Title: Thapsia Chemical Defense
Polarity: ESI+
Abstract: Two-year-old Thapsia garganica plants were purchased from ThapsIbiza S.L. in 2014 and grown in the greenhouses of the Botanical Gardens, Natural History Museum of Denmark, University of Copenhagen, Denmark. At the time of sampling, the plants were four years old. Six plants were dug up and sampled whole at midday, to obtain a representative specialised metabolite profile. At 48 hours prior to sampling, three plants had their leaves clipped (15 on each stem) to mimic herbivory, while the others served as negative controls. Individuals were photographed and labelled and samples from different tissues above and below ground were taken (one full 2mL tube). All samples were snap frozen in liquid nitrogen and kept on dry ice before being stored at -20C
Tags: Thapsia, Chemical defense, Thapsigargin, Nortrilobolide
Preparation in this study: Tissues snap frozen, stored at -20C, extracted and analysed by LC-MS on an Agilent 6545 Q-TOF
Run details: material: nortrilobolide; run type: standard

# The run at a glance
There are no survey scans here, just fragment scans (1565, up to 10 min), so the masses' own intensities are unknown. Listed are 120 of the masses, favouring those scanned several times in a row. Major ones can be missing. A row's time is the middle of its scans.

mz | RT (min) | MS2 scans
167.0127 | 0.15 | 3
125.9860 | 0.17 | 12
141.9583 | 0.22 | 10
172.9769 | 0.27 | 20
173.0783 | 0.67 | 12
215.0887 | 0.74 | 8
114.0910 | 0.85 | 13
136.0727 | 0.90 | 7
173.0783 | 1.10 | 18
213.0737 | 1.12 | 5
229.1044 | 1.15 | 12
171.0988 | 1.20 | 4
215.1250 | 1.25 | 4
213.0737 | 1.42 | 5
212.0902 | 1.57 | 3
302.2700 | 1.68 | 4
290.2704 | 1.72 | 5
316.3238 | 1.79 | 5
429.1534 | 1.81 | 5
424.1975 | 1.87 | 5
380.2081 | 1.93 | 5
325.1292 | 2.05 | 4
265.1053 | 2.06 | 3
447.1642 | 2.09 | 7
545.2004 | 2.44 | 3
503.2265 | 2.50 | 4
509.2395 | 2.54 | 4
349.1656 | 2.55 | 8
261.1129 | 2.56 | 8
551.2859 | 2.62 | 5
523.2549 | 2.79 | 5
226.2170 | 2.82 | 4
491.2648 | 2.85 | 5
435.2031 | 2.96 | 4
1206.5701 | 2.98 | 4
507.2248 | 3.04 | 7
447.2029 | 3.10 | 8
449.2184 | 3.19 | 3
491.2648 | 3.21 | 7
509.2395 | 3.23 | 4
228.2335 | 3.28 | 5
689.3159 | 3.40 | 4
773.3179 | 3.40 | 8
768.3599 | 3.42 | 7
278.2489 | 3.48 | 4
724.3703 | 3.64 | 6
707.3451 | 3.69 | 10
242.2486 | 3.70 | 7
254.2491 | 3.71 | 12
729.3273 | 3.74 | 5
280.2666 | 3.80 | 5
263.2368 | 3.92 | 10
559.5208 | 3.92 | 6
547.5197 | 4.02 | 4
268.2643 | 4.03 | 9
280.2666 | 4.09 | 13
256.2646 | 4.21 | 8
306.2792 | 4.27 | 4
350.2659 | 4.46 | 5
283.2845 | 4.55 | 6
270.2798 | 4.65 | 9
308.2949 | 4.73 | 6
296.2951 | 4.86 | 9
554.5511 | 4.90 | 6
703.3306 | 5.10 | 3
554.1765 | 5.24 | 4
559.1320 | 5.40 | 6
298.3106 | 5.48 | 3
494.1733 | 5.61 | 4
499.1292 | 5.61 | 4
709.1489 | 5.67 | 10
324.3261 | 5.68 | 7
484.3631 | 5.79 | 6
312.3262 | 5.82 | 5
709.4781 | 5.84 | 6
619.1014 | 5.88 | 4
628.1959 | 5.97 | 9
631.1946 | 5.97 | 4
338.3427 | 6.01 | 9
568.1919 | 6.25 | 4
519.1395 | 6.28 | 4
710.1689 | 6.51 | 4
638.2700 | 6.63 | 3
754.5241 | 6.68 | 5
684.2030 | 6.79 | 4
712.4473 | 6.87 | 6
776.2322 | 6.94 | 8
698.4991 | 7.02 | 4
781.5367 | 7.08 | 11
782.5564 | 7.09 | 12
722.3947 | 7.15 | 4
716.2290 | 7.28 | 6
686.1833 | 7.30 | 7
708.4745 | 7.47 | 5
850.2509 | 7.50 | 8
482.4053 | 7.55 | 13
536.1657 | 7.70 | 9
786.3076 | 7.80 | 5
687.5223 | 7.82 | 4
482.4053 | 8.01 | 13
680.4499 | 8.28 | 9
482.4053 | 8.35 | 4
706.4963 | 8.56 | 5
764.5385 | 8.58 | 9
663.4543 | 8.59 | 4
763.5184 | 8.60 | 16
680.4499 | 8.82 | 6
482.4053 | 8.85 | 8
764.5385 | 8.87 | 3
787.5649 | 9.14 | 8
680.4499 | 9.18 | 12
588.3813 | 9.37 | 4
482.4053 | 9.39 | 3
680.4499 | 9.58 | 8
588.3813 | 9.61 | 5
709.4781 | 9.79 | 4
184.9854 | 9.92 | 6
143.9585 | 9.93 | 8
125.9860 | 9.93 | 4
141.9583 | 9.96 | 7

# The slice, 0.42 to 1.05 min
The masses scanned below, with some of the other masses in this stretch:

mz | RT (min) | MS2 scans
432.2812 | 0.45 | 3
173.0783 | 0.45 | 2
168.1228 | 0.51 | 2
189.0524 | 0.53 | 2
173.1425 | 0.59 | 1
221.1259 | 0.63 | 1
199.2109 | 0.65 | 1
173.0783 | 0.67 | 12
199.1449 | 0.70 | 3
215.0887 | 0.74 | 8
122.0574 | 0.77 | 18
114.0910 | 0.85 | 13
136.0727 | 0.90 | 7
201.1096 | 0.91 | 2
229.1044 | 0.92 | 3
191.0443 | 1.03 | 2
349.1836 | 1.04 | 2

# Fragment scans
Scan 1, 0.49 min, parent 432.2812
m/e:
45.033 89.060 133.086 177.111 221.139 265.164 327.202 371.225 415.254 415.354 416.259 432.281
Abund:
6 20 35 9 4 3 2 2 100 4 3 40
Likely Nonaethylene glycol, OCCOCCOCCOCCOCCOCCOCCOCCOCCO or a close isomer (C18H38O10, [M+NH4]+). Class: Organooxygen compounds.
Ranked candidates for C18H38O10 [M+NH4]+:
Nonaethylene glycol, OCCOCCOCCOCCOCCOCCOCCOCCOCCO (43%)
not listed (57%)
Peak formulas, by exact mass:
432.281 C18H42NO10+ (precursor)
415.254 C18H39O10+
221.139 C10H21O5+
177.111 C8H17O4+
133.086 C6H13O3+
89.060 C4H9O2+
45.033 C2H5O+

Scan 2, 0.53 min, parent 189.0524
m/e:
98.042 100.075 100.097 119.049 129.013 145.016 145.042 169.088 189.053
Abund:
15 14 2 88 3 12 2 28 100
Ion formula probably C6H14KO4+. This ion alone may not settle the call. Much of the strong signal is not assigned to this ion.

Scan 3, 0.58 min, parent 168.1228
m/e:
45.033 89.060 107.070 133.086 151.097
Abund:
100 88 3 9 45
Likely Triethylene glycol, OCCOCCOCCO (C6H14O4, [M+NH4]+).
Ranked candidates for C6H14O4 [M+NH4]+:
Triethylene glycol, OCCOCCOCCO (79%)
not listed (21%)
Peak formulas, by exact mass:
151.097 C6H15O4+
133.086 C6H13O3+
89.060 C4H9O2+ from *CCOCCO
45.033 C2H5O+

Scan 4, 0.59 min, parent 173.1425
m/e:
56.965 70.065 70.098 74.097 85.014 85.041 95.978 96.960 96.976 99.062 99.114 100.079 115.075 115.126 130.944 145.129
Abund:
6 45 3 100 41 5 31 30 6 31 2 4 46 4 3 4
No formula scored well. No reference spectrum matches.

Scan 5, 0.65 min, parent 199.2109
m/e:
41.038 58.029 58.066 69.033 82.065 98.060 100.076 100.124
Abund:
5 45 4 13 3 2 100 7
No formula scored well. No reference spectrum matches.

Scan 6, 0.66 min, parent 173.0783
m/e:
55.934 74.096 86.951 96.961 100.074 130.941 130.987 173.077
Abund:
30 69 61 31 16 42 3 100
Likely inorganic or metal-containing ion. This scan alone may not settle the call.

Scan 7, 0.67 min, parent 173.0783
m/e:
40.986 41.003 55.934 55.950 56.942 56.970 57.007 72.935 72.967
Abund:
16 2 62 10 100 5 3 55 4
Likely inorganic or metal-containing ion.

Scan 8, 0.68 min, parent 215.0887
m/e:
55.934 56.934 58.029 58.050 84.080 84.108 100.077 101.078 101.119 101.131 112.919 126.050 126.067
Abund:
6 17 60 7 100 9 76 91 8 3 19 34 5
By mass alone: 84.080 C5H10N+, 58.029 C2H4NO+. No formula scored well. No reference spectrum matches.

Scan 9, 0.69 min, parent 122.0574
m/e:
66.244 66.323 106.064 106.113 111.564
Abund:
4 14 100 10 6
Ion formula probably C5H9NNaO+. This ion alone may not settle the call. Much of the strong signal is not assigned to this ion.

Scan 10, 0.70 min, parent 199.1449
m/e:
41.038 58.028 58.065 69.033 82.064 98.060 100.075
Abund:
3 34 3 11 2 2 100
Ion formula probably C10H19N2O2+. The call may need more than this one scan.
Peak formulas, by exact mass:
100.075 C5H10NO+
69.033 C4H5O+
58.028 C2H4NO+

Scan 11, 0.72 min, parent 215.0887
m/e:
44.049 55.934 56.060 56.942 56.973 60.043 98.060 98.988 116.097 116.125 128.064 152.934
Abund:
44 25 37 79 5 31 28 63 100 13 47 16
By mass alone: 60.043 C2H6NO+, 44.049 C2H6N+. No formula scored well. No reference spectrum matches.

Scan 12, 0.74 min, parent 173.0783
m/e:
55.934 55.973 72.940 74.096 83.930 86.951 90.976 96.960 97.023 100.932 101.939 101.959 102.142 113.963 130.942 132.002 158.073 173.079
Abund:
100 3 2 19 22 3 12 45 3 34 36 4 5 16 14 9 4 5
Likely inorganic or metal-containing ion.

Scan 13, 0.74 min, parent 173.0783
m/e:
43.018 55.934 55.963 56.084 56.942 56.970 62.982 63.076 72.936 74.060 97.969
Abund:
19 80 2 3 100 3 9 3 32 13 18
Likely inorganic or metal-containing ion.

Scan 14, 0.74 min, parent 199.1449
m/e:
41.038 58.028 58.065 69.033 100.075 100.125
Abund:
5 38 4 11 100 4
Possibly a dimer of the ion at 100.075. Candidate ion formulas, none certain: C10H19N2O2+, score 0.82. Under C10H19N2O2+: fragments: 100.075 C5H10NO+, 69.033 C4H5O+, 58.065 C3H8N+, 58.028 C2H4NO+, 41.038 C3H5+. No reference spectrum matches.

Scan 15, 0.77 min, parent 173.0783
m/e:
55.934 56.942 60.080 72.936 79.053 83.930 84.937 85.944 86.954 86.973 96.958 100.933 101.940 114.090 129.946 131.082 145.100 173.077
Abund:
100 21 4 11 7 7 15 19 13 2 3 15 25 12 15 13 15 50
Likely inorganic or metal-containing ion. This scan alone may not settle the call.

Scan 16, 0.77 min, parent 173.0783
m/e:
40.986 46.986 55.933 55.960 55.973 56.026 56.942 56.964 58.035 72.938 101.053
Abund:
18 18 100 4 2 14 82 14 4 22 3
Likely inorganic or metal-containing ion.

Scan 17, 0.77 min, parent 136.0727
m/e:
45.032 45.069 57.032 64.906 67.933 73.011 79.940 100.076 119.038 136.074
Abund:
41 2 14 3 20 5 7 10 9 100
The ion is C6H11NNaO+. This ion alone may not settle the call.

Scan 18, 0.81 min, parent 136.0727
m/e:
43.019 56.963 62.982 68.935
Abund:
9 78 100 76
The ion is C6H11NNaO+. This ion alone may not settle the call. Much of the strong signal is not assigned to this ion.

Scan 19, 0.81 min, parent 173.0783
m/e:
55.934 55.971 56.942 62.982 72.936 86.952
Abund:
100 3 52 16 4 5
Likely inorganic or metal-containing ion.

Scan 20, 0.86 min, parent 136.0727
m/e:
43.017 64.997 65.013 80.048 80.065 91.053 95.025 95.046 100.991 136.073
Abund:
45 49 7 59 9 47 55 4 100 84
The ion is C6H11NNaO+. This ion alone may not settle the call.

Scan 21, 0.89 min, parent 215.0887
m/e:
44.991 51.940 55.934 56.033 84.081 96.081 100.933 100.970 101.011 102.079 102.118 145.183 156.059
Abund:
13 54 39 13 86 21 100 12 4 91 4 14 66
By mass alone: 84.081 C5H10N+. No formula scored well. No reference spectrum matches.

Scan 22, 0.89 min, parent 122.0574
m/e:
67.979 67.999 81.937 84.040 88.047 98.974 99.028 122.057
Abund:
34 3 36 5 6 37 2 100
Ion formula probably C5H9NNaO+. This ion alone may not settle the call. Much of the strong signal is not assigned to this ion.

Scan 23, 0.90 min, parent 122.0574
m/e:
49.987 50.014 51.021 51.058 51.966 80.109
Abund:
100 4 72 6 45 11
Ion formula probably C5H9NNaO+. This ion alone may not settle the call. Much of the strong signal is not assigned to this ion.

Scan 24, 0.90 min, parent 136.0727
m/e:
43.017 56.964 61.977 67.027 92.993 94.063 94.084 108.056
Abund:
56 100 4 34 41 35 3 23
The ion is C6H11NNaO+. This ion alone may not settle the call. Much of the strong signal is not assigned to this ion.

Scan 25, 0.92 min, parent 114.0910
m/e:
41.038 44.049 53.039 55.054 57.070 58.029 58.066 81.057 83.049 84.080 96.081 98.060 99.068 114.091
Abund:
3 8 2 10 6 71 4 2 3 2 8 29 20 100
The ion is C6H12NO+.
Peak formulas, by exact mass:
114.091 C6H12NO+ (precursor)
98.060 C5H8NO+
96.081 C6H10N+
83.049 C5H7O+
58.066 C3H8N+
58.029 C2H4NO+
57.070 C4H9+
55.054 C4H7+
44.049 C2H6N+
41.038 C3H5+

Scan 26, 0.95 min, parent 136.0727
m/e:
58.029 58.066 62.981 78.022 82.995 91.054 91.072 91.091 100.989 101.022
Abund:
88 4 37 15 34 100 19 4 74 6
The ion is C6H11NNaO+. This ion alone may not settle the call. Much of the strong signal is not assigned to this ion.

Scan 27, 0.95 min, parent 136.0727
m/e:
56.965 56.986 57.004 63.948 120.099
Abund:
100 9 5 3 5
The ion is C6H11NNaO+. This ion alone may not settle the call. Much of the strong signal is not assigned to this ion.

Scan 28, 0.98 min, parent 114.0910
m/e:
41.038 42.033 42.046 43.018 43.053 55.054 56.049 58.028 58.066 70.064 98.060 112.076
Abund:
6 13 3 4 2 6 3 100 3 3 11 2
C6H12NO+; most likely C6H11NO as [M+H]+. No structure assigned.
Ranked candidates for C6H11NO [M+H]+:
1,3-dimethylpyrrolidin-2-one, CC1CCN(C)C1=O (13%)
1,5-dimethylpyrrolidin-2-one, CC1CCC(=O)N1C (5%)
not listed (82%)
Peak formulas, by exact mass:
98.060 C5H8NO+
58.028 C2H4NO+
55.054 C4H7+
42.033 C2H4N+
41.038 C3H5+

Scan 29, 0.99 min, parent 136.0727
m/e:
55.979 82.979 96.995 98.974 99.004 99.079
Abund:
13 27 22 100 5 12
Comes out with scan 28, and together they fit one molecule, C6H11NO, as [M+H]+ there and [M+Na]+ here. That would make the ion C6H11NNaO+.

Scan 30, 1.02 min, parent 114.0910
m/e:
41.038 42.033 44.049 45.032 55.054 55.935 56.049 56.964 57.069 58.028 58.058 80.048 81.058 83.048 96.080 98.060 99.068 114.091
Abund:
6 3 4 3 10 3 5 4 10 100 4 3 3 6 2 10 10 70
C6H12NO+; most likely C6H11NO as [M+H]+. No structure assigned.
Ranked candidates for C6H11NO [M+H]+:
1,3-dimethylpyrrolidin-2-one, CC1CCN(C)C1=O (31%)
not listed (69%)
Peak formulas, by exact mass:
114.091 C6H12NO+ (precursor)
98.060 C5H8NO+
83.048 C5H7O+
58.028 C2H4NO+
57.069 C4H9+
56.049 C3H6N+
55.054 C4H7+
41.038 C3H5+

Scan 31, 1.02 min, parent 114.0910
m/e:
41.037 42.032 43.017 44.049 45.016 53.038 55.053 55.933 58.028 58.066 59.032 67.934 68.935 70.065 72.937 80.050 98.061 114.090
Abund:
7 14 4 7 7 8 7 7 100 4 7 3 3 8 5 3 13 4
C6H12NO+; most likely C6H11NO as [M+H]+. No structure assigned.
Ranked candidates for C6H11NO [M+H]+:
1,3-dimethylpyrrolidin-2-one, CC1CCN(C)C1=O (13%)
1,5-dimethylpyrrolidin-2-one, CC1CCC(=O)N1C (5%)
not listed (82%)
Peak formulas, by exact mass:
114.090 C6H12NO+ (precursor)
98.061 C5H8NO+
70.065 C4H8N+
58.028 C2H4NO+
53.038 C4H5+
44.049 C2H6N+
43.017 C2H3O+

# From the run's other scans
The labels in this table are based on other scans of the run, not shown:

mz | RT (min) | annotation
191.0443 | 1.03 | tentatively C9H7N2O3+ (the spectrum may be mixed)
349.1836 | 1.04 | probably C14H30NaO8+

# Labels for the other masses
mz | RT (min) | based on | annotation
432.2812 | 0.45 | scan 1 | likely Nonaethylene glycol or an isomer, C18H38O10 [M+NH4]+, usually a lab contaminant
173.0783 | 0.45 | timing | probably [M+Na]+ of the molecule that gives 168.1228 (likely Triethylene glycol), usually a lab contaminant
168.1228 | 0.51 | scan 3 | likely Triethylene glycol, C6H14O4 [M+NH4]+, usually a lab contaminant
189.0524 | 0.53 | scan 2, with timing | probably [M+K]+ of the molecule that gives 168.1228 (likely Triethylene glycol), usually a lab contaminant
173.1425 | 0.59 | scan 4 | unassigned
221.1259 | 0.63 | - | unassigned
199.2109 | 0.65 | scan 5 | unassigned
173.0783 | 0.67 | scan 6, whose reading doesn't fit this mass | unassigned
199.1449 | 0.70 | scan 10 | tentatively C10H19N2O2+
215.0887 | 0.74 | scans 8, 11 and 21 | unassigned
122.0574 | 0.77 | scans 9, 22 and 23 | tentatively C5H9NNaO+ (the spectrum may be mixed)
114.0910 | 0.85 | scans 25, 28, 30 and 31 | probably C6H11NO [M+H]+
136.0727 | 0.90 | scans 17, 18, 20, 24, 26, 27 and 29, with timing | probably [M+Na]+ of the molecule that gives 114.0910 (C6H11NO)
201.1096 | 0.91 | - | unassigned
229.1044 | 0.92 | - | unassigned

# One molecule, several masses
- At 0.51 min, 3 masses probably come from one molecule, likely Triethylene glycol (C6H14O4), usually a lab contaminant: 168.1228 [M+NH4]+, 173.0783 [M+Na]+ and 189.0524 [M+K]+.
- At 0.85 min, 2 masses probably come from one molecule, C6H11NO: 114.0910 [M+H]+ and 136.0727 [M+Na]+.